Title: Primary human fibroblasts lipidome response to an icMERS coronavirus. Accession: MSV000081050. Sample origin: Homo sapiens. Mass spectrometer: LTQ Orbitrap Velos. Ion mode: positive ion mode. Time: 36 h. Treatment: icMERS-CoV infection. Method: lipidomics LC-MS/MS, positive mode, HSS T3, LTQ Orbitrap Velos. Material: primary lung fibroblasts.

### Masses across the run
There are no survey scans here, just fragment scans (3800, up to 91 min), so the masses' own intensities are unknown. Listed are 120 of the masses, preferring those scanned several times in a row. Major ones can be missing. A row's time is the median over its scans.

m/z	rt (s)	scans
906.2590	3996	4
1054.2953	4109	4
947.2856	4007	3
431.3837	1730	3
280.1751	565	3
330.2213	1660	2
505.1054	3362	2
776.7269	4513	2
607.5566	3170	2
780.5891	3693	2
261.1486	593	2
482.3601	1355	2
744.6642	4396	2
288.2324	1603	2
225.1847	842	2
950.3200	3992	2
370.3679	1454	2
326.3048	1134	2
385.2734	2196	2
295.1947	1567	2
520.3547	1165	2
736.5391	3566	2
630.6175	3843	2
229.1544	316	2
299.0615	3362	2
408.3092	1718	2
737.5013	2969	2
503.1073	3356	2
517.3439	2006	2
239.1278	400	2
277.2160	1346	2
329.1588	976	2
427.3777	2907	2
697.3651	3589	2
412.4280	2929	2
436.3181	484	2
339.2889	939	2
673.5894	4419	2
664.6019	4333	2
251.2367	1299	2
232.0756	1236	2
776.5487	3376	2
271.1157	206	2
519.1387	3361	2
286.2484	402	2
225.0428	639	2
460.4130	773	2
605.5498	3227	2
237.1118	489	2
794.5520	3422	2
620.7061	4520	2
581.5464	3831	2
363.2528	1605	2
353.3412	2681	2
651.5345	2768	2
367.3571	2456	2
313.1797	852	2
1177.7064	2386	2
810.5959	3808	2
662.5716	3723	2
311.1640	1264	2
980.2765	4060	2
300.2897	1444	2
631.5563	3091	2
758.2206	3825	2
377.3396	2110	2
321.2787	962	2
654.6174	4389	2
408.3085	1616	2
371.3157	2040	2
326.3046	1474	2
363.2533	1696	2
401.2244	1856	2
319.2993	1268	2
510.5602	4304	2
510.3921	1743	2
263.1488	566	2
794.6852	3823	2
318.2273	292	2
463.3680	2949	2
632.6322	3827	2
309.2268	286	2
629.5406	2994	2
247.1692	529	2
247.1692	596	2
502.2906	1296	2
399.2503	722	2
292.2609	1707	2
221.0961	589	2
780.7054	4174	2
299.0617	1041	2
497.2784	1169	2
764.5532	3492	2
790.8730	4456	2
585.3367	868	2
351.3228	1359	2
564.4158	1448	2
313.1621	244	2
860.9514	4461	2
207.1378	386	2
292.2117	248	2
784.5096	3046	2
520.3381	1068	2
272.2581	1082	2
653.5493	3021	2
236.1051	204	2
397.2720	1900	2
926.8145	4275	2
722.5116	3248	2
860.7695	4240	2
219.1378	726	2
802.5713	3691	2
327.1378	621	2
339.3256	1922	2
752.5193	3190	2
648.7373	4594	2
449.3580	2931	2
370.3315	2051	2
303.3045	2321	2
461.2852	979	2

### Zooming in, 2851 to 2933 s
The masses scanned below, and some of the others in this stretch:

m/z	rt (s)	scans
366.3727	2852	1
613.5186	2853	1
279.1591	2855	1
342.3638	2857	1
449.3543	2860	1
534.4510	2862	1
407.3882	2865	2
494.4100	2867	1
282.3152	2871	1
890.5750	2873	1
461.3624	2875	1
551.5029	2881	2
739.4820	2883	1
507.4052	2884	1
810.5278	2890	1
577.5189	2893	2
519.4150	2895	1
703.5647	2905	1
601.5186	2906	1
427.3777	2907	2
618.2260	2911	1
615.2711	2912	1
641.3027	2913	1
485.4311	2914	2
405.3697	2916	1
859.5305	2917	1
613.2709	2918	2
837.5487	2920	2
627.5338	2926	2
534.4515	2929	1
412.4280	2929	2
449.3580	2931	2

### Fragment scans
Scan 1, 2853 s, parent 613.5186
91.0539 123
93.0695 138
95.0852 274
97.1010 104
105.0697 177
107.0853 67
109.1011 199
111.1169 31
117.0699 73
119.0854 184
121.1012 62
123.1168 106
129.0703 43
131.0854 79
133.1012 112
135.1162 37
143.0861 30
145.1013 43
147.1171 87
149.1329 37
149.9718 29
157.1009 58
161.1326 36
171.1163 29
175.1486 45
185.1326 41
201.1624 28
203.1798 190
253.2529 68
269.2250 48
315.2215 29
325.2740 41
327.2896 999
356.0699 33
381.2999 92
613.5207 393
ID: Assigned product ions: 327.2896 C20H39O3+, 95.0852 C7H11+. Tentative composition C40H69O4+.

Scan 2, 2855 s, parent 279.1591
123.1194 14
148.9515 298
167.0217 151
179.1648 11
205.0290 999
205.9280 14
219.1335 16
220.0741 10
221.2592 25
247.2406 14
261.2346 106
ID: Tentative composition C16H23O4+. A better scan would help confirm this. Much of the strong signal is not assigned to this ion.

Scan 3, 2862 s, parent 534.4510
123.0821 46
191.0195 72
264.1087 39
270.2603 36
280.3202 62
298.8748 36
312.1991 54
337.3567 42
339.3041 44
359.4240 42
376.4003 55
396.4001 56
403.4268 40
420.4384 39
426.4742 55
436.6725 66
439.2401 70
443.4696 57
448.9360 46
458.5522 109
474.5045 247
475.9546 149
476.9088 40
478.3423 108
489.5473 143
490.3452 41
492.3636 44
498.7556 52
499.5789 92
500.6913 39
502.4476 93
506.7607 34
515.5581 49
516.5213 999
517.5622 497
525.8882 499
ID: Tentative composition C33H60NO4+. A better scan would help confirm this. Much of the strong signal is not assigned to this ion.

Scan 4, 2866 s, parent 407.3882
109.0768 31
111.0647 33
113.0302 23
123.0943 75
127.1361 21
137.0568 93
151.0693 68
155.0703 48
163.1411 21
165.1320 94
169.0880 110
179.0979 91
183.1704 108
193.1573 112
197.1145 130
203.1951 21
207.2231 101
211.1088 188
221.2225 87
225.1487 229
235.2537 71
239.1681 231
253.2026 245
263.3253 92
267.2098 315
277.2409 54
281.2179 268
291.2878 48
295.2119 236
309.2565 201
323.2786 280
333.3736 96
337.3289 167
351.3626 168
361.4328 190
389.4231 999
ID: Composition C27H51O2+; not identified further. A better scan would help confirm this. Much of the strong signal is not assigned to this ion.

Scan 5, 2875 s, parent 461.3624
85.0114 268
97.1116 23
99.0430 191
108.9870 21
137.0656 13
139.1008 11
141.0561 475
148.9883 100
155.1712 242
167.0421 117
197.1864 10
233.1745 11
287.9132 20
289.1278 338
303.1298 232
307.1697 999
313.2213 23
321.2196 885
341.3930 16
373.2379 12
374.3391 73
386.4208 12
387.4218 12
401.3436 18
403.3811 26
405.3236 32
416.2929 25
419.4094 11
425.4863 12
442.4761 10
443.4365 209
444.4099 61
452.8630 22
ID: Composition C29H49O4+; not identified further. A better scan would help confirm this. Much of the strong signal is not assigned to this ion.

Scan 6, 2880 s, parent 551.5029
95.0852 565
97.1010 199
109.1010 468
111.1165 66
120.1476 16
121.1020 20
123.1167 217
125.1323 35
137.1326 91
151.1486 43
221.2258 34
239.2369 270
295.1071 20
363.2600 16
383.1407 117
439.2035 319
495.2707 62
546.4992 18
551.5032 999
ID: Fragments: 239.2369 C16H31O+, 137.1326 C10H17+, 123.1167 C9H15+, 109.1010 C8H13+, 97.1010 C7H13+, 95.0852 C7H11+. Composition C35H67O4+; not identified further. (p = 1.00)

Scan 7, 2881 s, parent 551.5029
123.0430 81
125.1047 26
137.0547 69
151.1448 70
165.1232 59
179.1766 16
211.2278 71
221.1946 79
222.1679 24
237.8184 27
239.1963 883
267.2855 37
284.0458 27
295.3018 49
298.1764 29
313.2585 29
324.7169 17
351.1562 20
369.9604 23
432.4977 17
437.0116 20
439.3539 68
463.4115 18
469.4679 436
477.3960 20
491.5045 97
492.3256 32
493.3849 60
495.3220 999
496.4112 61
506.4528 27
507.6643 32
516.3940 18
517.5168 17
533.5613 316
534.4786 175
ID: Composition C35H67O4+; not identified further. A better scan would help confirm this. Much of the strong signal is not assigned to this ion.

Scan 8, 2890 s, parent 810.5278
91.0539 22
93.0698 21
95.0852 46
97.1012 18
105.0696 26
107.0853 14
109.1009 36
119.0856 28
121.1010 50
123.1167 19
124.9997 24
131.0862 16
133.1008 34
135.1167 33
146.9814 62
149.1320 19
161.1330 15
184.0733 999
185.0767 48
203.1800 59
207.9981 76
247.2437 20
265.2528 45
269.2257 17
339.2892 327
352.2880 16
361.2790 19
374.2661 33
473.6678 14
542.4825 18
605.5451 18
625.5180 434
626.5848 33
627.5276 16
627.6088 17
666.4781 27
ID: Fragment formulas: 339.2892 C21H39O3+, 203.1800 C15H23+, 184.0733 C5H15NO4P+, 121.1010 C9H13+. C44H77NO10P+; most likely C44H76NO10P as [M+H]+. No structure assigned. (p = 0.99)

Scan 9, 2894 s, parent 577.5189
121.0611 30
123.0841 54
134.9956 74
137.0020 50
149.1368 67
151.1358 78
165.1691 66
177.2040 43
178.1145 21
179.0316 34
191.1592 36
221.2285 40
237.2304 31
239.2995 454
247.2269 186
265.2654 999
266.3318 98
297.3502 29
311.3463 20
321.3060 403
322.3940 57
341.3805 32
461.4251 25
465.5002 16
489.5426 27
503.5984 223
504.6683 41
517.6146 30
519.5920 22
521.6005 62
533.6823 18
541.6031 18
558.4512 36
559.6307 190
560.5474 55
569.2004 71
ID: Tentative composition C37H69O4+.

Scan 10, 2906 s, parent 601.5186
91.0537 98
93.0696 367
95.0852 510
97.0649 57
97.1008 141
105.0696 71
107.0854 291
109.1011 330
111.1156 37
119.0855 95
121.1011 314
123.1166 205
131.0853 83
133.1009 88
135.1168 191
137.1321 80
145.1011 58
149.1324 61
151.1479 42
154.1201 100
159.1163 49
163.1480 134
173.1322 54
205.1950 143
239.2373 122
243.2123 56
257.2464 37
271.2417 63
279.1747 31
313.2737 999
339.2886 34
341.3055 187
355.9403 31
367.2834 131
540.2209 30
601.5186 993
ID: Assigned ions: 313.2737 C19H37O3+, 109.1011 C8H13+, 95.0852 C7H11+, 93.0696 C7H9+. Tentative composition C39H69O4+.

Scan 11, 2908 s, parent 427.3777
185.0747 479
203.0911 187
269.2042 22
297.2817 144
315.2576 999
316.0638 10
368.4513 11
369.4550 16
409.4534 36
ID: Composition C26H51O4+; not identified further. A better scan would help confirm this. Much of the strong signal is not assigned to this ion.

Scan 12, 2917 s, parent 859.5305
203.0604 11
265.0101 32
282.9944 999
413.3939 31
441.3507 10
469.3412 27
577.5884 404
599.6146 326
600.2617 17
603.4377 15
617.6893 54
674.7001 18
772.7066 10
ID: Tentative composition C43H81NaO13P+. A better scan would help confirm this.

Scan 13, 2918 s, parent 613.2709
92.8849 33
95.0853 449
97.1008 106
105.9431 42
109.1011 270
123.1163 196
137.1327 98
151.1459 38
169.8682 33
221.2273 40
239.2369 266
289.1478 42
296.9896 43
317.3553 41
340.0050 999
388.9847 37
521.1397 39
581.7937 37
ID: By mass alone: 137.1327 C10H17+, 123.1163 C9H15+, 109.1011 C8H13+, 97.1008 C7H13+, 95.0853 C7H11+. Candidate ion formulas, none certain: C27H41N4O12+ 0.10.

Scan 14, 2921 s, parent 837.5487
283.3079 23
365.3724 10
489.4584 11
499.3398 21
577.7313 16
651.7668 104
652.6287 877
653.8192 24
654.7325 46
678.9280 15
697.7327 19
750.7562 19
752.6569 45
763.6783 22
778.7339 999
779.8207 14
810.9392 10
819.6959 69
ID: Tentative composition C43H82O13P+. Another ion of the same compound would help confirm this. Much of the strong signal is not assigned to this ion.

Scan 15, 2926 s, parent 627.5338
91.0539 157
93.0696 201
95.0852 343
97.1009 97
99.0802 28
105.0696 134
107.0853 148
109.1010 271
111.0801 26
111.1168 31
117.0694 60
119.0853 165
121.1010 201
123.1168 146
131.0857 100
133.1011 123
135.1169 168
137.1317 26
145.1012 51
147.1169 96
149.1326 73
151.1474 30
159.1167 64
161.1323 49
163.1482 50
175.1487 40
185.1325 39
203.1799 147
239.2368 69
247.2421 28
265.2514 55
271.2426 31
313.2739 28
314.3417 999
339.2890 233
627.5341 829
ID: Peaks explained: 339.2890 C21H39O3+, 135.1169 C10H15+, 121.1010 C9H13+, 109.1010 C8H13+, 95.0852 C7H11+, 93.0696 C7H9+. Tentative composition C41H71O4+. (p = 0.82)

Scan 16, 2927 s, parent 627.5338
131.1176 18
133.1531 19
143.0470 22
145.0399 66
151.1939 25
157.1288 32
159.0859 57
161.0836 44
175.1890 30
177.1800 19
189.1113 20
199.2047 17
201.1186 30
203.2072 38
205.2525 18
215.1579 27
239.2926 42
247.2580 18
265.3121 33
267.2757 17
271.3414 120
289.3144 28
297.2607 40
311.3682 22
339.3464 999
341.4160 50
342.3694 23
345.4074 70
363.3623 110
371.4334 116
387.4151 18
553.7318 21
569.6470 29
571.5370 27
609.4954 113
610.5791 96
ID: Tentative composition C41H71O4+. Much of the strong signal is not assigned to this ion.

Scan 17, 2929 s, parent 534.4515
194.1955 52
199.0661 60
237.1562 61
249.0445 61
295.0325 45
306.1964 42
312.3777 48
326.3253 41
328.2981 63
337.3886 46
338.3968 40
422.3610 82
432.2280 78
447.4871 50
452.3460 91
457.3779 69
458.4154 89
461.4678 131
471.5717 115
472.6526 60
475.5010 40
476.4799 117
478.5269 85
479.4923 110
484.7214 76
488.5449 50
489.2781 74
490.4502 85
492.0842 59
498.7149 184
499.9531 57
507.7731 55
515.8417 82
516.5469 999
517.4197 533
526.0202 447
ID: Tentative composition C33H60NO4+. Much of the strong signal is not assigned to this ion.

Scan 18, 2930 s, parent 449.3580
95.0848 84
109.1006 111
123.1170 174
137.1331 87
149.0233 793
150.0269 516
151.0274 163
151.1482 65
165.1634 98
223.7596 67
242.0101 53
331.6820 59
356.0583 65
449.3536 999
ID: By mass alone: 165.1634 C12H21+, 151.1482 C11H19+, 123.1170 C9H15+, 109.1006 C8H13+.

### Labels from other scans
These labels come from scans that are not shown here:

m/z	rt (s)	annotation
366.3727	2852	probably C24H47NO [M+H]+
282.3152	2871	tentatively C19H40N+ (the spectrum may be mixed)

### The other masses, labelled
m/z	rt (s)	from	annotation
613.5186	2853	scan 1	tentatively C40H69O4+
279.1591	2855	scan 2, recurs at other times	tentatively C16H23O4+ (the spectrum may be mixed) (perhaps background, or a peak's tail)
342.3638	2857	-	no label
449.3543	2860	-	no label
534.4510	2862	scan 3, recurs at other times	tentatively C33H60NO4+ (the spectrum may be mixed) (perhaps background, or a peak's tail)
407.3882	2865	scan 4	probably C27H51O2+ (the spectrum may be mixed)
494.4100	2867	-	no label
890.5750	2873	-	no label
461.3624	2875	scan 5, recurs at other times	probably C29H49O4+ (the spectrum may be mixed) (perhaps background, or a peak's tail)
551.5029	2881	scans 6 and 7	C35H67O4+
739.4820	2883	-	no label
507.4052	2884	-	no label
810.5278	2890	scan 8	probably C44H76NO10P [M+H]+
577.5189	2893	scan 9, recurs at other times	tentatively C37H69O4+ (perhaps background, or a peak's tail)
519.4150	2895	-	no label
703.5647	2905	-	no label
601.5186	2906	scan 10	tentatively C39H69O4+
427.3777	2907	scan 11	probably C26H51O4+ (the spectrum may be mixed)
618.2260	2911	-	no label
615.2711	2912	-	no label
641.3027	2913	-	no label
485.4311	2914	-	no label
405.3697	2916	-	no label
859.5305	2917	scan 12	tentatively C43H81NaO13P+
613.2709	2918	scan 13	no label
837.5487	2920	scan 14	tentatively C43H82O13P+ (the spectrum may be mixed)
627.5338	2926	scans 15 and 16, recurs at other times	tentatively C41H71O4+ (perhaps background, or a peak's tail)
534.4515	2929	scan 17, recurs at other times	tentatively C33H60NO4+ (the spectrum may be mixed) (perhaps background, or a peak's tail)
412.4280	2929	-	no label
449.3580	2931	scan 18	no label